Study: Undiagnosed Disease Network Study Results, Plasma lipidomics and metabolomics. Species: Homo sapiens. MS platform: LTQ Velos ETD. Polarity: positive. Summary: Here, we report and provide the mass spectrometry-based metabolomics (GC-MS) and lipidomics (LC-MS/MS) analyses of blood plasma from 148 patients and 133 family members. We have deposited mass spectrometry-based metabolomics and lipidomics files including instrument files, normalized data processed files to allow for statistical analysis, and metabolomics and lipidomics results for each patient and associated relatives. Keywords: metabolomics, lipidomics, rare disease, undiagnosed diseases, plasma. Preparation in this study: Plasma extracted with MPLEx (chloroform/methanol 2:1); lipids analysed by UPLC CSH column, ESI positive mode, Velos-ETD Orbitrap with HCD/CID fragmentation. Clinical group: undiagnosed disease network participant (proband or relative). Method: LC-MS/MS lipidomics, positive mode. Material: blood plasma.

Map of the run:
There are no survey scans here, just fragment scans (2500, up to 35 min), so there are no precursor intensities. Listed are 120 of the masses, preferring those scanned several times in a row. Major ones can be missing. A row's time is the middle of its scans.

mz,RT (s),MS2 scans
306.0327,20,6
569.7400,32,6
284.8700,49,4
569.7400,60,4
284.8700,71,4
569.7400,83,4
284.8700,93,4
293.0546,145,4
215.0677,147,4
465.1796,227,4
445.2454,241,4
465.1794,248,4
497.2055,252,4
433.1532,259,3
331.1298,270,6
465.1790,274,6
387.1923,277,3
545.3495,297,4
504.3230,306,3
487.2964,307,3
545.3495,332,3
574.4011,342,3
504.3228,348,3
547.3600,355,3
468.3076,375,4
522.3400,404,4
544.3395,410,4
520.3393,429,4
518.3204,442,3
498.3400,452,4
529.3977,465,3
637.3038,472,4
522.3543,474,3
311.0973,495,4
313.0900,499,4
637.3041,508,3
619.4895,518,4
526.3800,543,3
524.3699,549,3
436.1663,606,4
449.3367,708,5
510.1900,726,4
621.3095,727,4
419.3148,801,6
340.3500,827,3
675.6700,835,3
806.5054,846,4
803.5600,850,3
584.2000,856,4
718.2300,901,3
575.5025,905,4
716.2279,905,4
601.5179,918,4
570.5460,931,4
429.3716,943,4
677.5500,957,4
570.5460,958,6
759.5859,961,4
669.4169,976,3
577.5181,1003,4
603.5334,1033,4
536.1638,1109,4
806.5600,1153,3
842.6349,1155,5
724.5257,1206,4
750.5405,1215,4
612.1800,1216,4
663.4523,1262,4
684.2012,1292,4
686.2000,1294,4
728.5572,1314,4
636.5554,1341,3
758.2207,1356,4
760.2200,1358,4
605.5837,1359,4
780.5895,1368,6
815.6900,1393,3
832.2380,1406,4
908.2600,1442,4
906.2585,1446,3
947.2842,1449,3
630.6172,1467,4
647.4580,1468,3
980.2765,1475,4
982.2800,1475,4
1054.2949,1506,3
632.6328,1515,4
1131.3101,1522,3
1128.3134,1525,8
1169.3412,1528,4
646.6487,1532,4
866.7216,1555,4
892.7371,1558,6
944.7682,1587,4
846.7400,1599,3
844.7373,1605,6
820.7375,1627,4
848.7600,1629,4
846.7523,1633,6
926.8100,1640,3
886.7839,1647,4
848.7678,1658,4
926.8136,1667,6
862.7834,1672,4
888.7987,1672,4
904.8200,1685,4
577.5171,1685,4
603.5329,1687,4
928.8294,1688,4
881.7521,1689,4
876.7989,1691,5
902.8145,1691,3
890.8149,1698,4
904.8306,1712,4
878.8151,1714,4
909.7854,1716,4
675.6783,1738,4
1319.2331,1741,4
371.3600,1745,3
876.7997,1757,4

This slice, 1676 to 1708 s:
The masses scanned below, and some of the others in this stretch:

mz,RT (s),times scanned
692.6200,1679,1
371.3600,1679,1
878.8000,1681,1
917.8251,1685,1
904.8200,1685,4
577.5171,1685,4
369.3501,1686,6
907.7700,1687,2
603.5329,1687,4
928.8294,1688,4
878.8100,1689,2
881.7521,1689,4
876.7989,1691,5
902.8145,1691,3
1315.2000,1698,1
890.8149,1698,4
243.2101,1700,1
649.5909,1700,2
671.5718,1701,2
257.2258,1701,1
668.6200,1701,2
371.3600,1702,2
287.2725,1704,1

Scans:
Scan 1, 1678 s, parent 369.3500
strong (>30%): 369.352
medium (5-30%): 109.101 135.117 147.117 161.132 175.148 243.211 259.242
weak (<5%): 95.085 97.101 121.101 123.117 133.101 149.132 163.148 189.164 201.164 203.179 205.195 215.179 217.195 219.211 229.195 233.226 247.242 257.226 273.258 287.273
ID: Ion formula C27H45+; adduct and structure open. Likely class: Steroids and steroid derivatives.
Fragment ions: m/z 95.085 C7H11+; m/z 97.101 C7H13+; m/z 109.101 C8H13+; m/z 121.101 C9H13+; m/z 123.117 C9H15+; m/z 133.101 C10H13+; m/z 135.117 C10H15+; m/z 147.117 C11H15+; m/z 149.132 C11H17+; m/z 161.132 C12H17+; m/z 163.148 C12H19+; m/z 175.148 C13H19+; m/z 189.164 C14H21+; m/z 201.164 C15H21+; m/z 203.179 C15H23+; m/z 205.195 C15H25+; m/z 215.179 C16H23+; m/z 217.195 C16H25+; m/z 219.211 C16H27+; m/z 229.195 C17H25+; m/z 233.226 C17H29+; m/z 243.211 C18H27+; m/z 247.242 C18H31+; m/z 257.226 C19H29+; m/z 259.242 C19H31+; m/z 273.258 C20H33+ (loss of C7H12); m/z 287.273 C21H35+ (loss of C6H10); m/z 369.352 C27H45+ (precursor)

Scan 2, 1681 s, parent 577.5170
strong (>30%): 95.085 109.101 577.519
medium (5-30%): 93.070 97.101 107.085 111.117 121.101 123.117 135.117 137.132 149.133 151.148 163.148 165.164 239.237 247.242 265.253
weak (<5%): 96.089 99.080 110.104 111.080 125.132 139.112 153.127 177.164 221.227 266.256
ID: Ion formula C37H69O4+; adduct and structure open. Likely class: Glycerolipids.
Fragment ions: m/z 93.070 C7H9+; m/z 95.085 C7H11+; m/z 97.101 C7H13+; m/z 107.085 C8H11+; m/z 109.101 C8H13+; m/z 111.117 C8H15+; m/z 121.101 C9H13+; m/z 123.117 C9H15+; m/z 125.132 C9H17+; m/z 135.117 C10H15+; m/z 137.132 C10H17+; m/z 139.112 C9H15O+; m/z 149.133 C11H17+; m/z 151.148 C11H19+; m/z 153.127 C10H17O+; m/z 163.148 C12H19+; m/z 165.164 C12H21+; m/z 177.164 C13H21+; m/z 221.227 C16H29+; m/z 239.237 C16H31O+; m/z 247.242 C18H31+; m/z 265.253 C18H33O+; m/z 577.519 C37H69O4+ (precursor)

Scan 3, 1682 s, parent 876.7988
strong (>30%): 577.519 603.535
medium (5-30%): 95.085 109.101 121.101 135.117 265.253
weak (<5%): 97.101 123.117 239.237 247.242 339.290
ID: Lipid: TG 52:2 (C55H102O6, [M+NH4]+).
Fragment ions: m/z 95.085 C7H11+; m/z 97.101 C7H13+; m/z 109.101 C8H13+; m/z 121.101 C9H13+; m/z 135.117 C10H15+; m/z 239.237 C16H31O+; m/z 247.242 C18H31+; m/z 265.253 C18H33O+; m/z 577.519 C37H69O4+; m/z 603.535 C39H71O4+

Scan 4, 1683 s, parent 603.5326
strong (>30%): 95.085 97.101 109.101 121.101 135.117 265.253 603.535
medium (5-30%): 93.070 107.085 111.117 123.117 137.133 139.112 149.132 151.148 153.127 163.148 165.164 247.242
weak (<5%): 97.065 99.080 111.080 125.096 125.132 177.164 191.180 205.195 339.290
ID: Ion formula C39H71O4+; adduct and structure open. Likely class: Glycerolipids.
Fragment ions: m/z 93.070 C7H9+; m/z 95.085 C7H11+; m/z 97.065 C6H9O+; m/z 97.101 C7H13+; m/z 107.085 C8H11+; m/z 109.101 C8H13+; m/z 111.080 C7H11O+; m/z 111.117 C8H15+; m/z 121.101 C9H13+; m/z 123.117 C9H15+; m/z 125.096 C8H13O+; m/z 125.132 C9H17+; m/z 135.117 C10H15+; m/z 137.133 C10H17+; m/z 139.112 C9H15O+; m/z 149.132 C11H17+; m/z 151.148 C11H19+; m/z 153.127 C10H17O+; m/z 163.148 C12H19+; m/z 165.164 C12H21+; m/z 177.164 C13H21+; m/z 191.180 C14H23+; m/z 205.195 C15H25+; m/z 247.242 C18H31+; m/z 265.253 C18H33O+; m/z 339.290 C21H39O3+; m/z 603.535 C39H71O4+ (precursor)

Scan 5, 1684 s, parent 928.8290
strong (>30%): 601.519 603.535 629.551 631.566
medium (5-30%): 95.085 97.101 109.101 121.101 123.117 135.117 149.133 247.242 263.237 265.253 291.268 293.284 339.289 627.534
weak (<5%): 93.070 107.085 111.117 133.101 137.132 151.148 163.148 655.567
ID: triacylglycerol; TG 56:4; C59H106O6; [M+NH4]+.
Fragment ions: m/z 93.070 C7H9+; m/z 95.085 C7H11+; m/z 97.101 C7H13+; m/z 107.085 C8H11+; m/z 109.101 C8H13+; m/z 111.117 C8H15+; m/z 121.101 C9H13+; m/z 123.117 C9H15+; m/z 135.117 C10H15+; m/z 137.132 C10H17+; m/z 149.133 C11H17+; m/z 163.148 C12H19+; m/z 247.242 C18H31+; m/z 263.237 C18H31O+; m/z 265.253 C18H33O+; m/z 291.268 C20H35O+; m/z 293.284 C20H37O+; m/z 339.289 C21H39O3+; m/z 601.519 C39H69O4+; m/z 603.535 C39H71O4+; m/z 627.534 C41H71O4+; m/z 629.551 C41H73O4+; m/z 631.566 C41H75O4+; m/z 655.567 C43H75O4+

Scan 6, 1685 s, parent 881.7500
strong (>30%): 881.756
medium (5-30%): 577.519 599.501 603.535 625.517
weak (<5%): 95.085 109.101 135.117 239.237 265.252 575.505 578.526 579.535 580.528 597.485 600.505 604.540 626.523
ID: Elutes with scan 3, and together they fit one molecule, C55H102O6, as [M+NH4]+ there and [M+Na]+ here. That would make the ion C55H102NaO6+.
Fragment ions: m/z 95.085 C7H11+; m/z 109.101 C8H13+; m/z 135.117 C10H15+; m/z 239.237 C16H31O+; m/z 265.252 C18H33O+; m/z 575.505 C37H67O4+; m/z 577.519 C37H69O4+; m/z 579.535 C37H71O4+; m/z 597.485 C37H66NaO4+; m/z 603.535 C39H71O4+; m/z 625.517 C39H70NaO4+; m/z 881.756 C55H102NaO6+ (precursor)

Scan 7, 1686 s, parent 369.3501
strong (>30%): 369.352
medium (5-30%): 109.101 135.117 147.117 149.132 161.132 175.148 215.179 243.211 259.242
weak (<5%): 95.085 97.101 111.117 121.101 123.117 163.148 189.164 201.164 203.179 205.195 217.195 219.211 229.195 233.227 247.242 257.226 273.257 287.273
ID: Ion formula C27H45+; adduct and structure open. Likely class: Steroids and steroid derivatives.
Fragment ions: m/z 95.085 C7H11+; m/z 97.101 C7H13+; m/z 109.101 C8H13+; m/z 111.117 C8H15+; m/z 121.101 C9H13+; m/z 123.117 C9H15+; m/z 135.117 C10H15+; m/z 147.117 C11H15+; m/z 149.132 C11H17+; m/z 161.132 C12H17+; m/z 163.148 C12H19+; m/z 175.148 C13H19+; m/z 189.164 C14H21+; m/z 201.164 C15H21+; m/z 203.179 C15H23+; m/z 205.195 C15H25+; m/z 215.179 C16H23+; m/z 217.195 C16H25+; m/z 219.211 C16H27+; m/z 229.195 C17H25+; m/z 233.227 C17H29+; m/z 243.211 C18H27+; m/z 247.242 C18H31+; m/z 257.226 C19H29+; m/z 259.242 C19H31+; m/z 273.257 C20H33+ (loss of C7H12); m/z 287.273 C21H35+ (loss of C6H10); m/z 369.352 C27H45+ (precursor)

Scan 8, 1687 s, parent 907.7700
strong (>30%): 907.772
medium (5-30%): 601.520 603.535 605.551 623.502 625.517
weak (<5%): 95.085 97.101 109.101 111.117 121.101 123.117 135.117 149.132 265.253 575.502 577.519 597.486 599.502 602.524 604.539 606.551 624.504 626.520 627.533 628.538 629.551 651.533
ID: Likely formula C57H104O6 ([M+Na]+, ion C57H104NaO6+). Likely class: Glycerolipids.
Fragment ions: m/z 95.085 C7H11+; m/z 109.101 C8H13+; m/z 121.101 C9H13+; m/z 123.117 C9H15+; m/z 135.117 C10H15+; m/z 265.253 C18H33O+; m/z 577.519 C37H69O4+; m/z 601.520 C39H69O4+; m/z 603.535 C39H71O4+; m/z 605.551 C39H73O4+; m/z 623.502 C39H68NaO4+; m/z 629.551 C41H73O4+; m/z 651.533 C41H72NaO4+; m/z 907.772 C57H104NaO6+ (precursor)

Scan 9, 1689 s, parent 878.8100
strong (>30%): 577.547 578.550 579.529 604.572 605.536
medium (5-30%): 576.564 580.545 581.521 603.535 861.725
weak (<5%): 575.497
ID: Ion formula probably C55H106NO6+. What was isolated is the M+2 isotope of that ion.

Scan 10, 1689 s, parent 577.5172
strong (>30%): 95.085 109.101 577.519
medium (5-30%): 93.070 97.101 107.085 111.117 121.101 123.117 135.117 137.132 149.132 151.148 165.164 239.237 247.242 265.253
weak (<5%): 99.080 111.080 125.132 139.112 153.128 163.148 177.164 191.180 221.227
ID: Ion formula C37H69O4+; adduct and structure open. Likely class: Glycerolipids.
Fragment ions: m/z 93.070 C7H9+; m/z 95.085 C7H11+; m/z 97.101 C7H13+; m/z 107.085 C8H11+; m/z 109.101 C8H13+; m/z 111.080 C7H11O+; m/z 111.117 C8H15+; m/z 121.101 C9H13+; m/z 123.117 C9H15+; m/z 125.132 C9H17+; m/z 135.117 C10H15+; m/z 137.132 C10H17+; m/z 139.112 C9H15O+; m/z 149.132 C11H17+; m/z 151.148 C11H19+; m/z 153.128 C10H17O+; m/z 163.148 C12H19+; m/z 165.164 C12H21+; m/z 221.227 C16H29+; m/z 239.237 C16H31O+; m/z 247.242 C18H31+; m/z 265.253 C18H33O+; m/z 577.519 C37H69O4+ (precursor)

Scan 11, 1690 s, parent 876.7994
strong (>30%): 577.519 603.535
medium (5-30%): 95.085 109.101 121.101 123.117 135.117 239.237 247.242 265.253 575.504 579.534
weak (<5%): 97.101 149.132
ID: Lipid: TG 52:2 (C55H102O6, [M+NH4]+).
Fragment ions: m/z 95.085 C7H11+; m/z 97.101 C7H13+; m/z 109.101 C8H13+; m/z 121.101 C9H13+; m/z 123.117 C9H15+; m/z 135.117 C10H15+; m/z 239.237 C16H31O+; m/z 247.242 C18H31+; m/z 265.253 C18H33O+; m/z 575.504 C37H67O4+; m/z 577.519 C37H69O4+; m/z 579.534 C37H71O4+; m/z 603.535 C39H71O4+

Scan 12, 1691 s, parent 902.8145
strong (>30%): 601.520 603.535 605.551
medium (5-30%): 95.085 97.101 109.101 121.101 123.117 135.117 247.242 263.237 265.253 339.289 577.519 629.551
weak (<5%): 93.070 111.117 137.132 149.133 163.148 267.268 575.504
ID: Elutes with scan 8, and together they fit one molecule, C57H104O6, as [M+Na]+ there and [M+NH4]+ here. triacylglycerol; TG 54:3; C57H104O6; [M+NH4]+.
Fragment ions: m/z 95.085 C7H11+; m/z 97.101 C7H13+; m/z 109.101 C8H13+; m/z 111.117 C8H15+; m/z 121.101 C9H13+; m/z 123.117 C9H15+; m/z 135.117 C10H15+; m/z 137.132 C10H17+; m/z 149.133 C11H17+; m/z 247.242 C18H31+; m/z 263.237 C18H31O+; m/z 265.253 C18H33O+; m/z 339.289 C21H39O3+; m/z 575.504 C37H67O4+; m/z 577.519 C37H69O4+; m/z 601.520 C39H69O4+; m/z 603.535 C39H71O4+; m/z 605.551 C39H73O4+; m/z 629.551 C41H73O4+

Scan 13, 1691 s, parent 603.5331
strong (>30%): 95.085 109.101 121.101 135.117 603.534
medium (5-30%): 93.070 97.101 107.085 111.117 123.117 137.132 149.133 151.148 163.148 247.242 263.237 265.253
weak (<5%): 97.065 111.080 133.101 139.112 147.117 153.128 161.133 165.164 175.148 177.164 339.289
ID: Ion formula C39H71O4+; adduct and structure open. Likely class: Glycerolipids.
Fragment ions: m/z 93.070 C7H9+; m/z 95.085 C7H11+; m/z 97.065 C6H9O+; m/z 97.101 C7H13+; m/z 107.085 C8H11+; m/z 109.101 C8H13+; m/z 111.080 C7H11O+; m/z 111.117 C8H15+; m/z 121.101 C9H13+; m/z 123.117 C9H15+; m/z 133.101 C10H13+; m/z 135.117 C10H15+; m/z 137.132 C10H17+; m/z 139.112 C9H15O+; m/z 147.117 C11H15+; m/z 149.133 C11H17+; m/z 151.148 C11H19+; m/z 153.128 C10H17O+; m/z 161.133 C12H17+; m/z 163.148 C12H19+; m/z 165.164 C12H21+; m/z 175.148 C13H19+; m/z 177.164 C13H21+; m/z 247.242 C18H31+; m/z 263.237 C18H31O+; m/z 265.253 C18H33O+; m/z 339.289 C21H39O3+; m/z 603.534 C39H71O4+ (precursor)

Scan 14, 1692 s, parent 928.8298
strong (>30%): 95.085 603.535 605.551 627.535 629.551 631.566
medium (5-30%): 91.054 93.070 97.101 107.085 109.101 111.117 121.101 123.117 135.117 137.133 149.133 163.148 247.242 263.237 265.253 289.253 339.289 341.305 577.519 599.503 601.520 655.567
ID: [M+NH4]+ of TG 56:4, C59H106O6 (rule-based lipid annotation).
Fragment ions: m/z 91.054 C7H7+; m/z 93.070 C7H9+; m/z 95.085 C7H11+; m/z 97.101 C7H13+; m/z 107.085 C8H11+; m/z 109.101 C8H13+; m/z 111.117 C8H15+; m/z 121.101 C9H13+; m/z 123.117 C9H15+; m/z 135.117 C10H15+; m/z 137.133 C10H17+; m/z 149.133 C11H17+; m/z 163.148 C12H19+; m/z 247.242 C18H31+; m/z 263.237 C18H31O+; m/z 265.253 C18H33O+; m/z 289.253 C20H33O+; m/z 339.289 C21H39O3+; m/z 341.305 C21H41O3+; m/z 577.519 C37H69O4+; m/z 599.503 C39H67O4+; m/z 601.520 C39H69O4+; m/z 603.535 C39H71O4+; m/z 605.551 C39H73O4+; m/z 627.535 C41H71O4+; m/z 629.551 C41H73O4+; m/z 631.566 C41H75O4+; m/z 655.567 C43H75O4+

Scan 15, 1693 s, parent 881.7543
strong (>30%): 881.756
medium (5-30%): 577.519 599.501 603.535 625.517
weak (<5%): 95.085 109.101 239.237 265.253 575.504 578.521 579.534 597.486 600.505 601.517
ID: Elutes with scan 3, and together they fit one molecule, C55H102O6, as [M+NH4]+ there and [M+Na]+ here. The ion is then C55H102NaO6+.
Fragment ions: m/z 95.085 C7H11+; m/z 109.101 C8H13+; m/z 239.237 C16H31O+; m/z 265.253 C18H33O+; m/z 575.504 C37H67O4+; m/z 577.519 C37H69O4+; m/z 597.486 C37H66NaO4+; m/z 603.535 C39H71O4+; m/z 625.517 C39H70NaO4+; m/z 881.756 C55H102NaO6+ (precursor)

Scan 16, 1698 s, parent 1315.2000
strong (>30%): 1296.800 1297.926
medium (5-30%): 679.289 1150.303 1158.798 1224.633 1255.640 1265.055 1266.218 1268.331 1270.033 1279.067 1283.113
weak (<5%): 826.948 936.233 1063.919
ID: Ion formula C90H156NO4+; adduct and structure open. Another ion of the same compound would help confirm this. Some main peaks are unassigned, so the spectrum may be mixed.

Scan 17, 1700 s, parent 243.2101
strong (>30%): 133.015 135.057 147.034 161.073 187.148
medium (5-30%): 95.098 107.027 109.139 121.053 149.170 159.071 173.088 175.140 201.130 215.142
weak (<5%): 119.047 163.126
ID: Ion formula C18H27+; adduct and structure open. This scan alone may not settle the call. Some main peaks are unassigned, so the spectrum may be mixed.

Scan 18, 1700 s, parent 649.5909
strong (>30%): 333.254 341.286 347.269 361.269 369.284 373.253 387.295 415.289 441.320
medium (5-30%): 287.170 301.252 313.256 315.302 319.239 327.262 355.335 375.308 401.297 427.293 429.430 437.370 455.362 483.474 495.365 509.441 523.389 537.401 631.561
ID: Ion formula probably C45H77O2+. This scan alone may not settle the call. Some main peaks are unassigned, so the spectrum may be mixed.

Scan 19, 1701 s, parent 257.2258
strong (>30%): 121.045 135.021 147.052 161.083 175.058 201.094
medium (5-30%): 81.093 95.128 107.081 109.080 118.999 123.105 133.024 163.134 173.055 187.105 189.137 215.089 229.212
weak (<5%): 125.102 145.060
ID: Ion formula C19H29+; adduct and structure open. This scan alone may not settle the call. Some main peaks are unassigned, so the spectrum may be mixed.

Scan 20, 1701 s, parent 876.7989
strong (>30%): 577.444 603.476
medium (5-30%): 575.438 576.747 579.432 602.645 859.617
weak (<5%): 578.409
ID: Ion formula probably C55H106NO6+. This scan alone may not settle the call. Some main peaks are unassigned, so the spectrum may be mixed.

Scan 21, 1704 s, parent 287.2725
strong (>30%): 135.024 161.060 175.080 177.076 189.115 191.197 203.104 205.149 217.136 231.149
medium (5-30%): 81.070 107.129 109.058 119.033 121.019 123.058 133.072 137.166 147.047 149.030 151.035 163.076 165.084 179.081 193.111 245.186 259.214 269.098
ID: Ion formula C21H35+; adduct and structure open. This scan alone may not settle the call. Some main peaks are unassigned, so the spectrum may be mixed.

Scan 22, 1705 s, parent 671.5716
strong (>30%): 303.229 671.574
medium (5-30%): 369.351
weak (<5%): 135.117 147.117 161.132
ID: Tentatively the lipid CE 18:2 (C45H76O2, [M+Na]+).
Fragment ions: m/z 147.117 C11H15+; m/z 161.132 C12H17+; m/z 303.229 C18H32NaO2+; m/z 369.351 C27H45+; m/z 671.574 C45H76NaO2+ (precursor)

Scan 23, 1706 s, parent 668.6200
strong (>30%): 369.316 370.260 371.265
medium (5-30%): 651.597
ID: Ion formula probably C41H82NO5+. This scan alone may not settle the call. Some main peaks are unassigned, so the spectrum may be mixed.

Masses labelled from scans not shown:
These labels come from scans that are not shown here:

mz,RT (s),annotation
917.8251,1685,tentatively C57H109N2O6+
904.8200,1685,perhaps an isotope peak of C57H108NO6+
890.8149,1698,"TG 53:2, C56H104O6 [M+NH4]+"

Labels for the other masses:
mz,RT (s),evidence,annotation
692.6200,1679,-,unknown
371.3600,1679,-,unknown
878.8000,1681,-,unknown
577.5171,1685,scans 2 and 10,C37H69O4+
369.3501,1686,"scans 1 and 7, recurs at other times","C27H45+ (perhaps background, or a peak's tail)"
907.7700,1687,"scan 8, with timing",probably [M+Na]+ of the molecule that gives 902.8145 (TG 54:3)
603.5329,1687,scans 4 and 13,C39H71O4+
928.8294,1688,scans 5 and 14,"TG 56:4, C59H106O6 [M+NH4]+"
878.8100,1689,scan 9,perhaps an isotope peak of C55H106NO6+
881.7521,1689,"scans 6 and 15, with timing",probably [M+Na]+ of the molecule that gives 876.7989 (TG 52:2)
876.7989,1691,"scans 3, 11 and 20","TG 52:2, C55H102O6 [M+NH4]+"
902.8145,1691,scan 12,"TG 54:3, C57H104O6 [M+NH4]+"
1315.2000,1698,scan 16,probably C90H156NO4+ (the spectrum may be mixed)
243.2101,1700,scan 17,probably C18H27+ (the spectrum may be mixed)
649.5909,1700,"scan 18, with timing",probably [M+H]+ of the molecule that gives 671.5718 (tentatively CE 18:2)
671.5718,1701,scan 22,"tentatively CE 18:2, C45H76O2 [M+Na]+"
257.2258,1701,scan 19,probably C19H29+ (the spectrum may be mixed)
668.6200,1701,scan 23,tentatively C41H82NO5+ (the spectrum may be mixed)
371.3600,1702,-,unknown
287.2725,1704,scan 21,probably C21H35+ (the spectrum may be mixed)

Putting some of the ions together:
- At 1691 s, 2 masses probably come from one molecule, TG 52:2 (C55H102O6): 876.7989 [M+NH4]+ and 881.7521 [M+Na]+.
- At 1691 s, 2 masses probably come from one molecule, TG 54:3 (C57H104O6): 902.8145 [M+NH4]+ and 907.7700 [M+Na]+.
- At 1701 s, 2 masses probably come from one molecule, tentatively CE 18:2 (C45H76O2): 671.5718 [M+Na]+ and 649.5909 [M+H]+.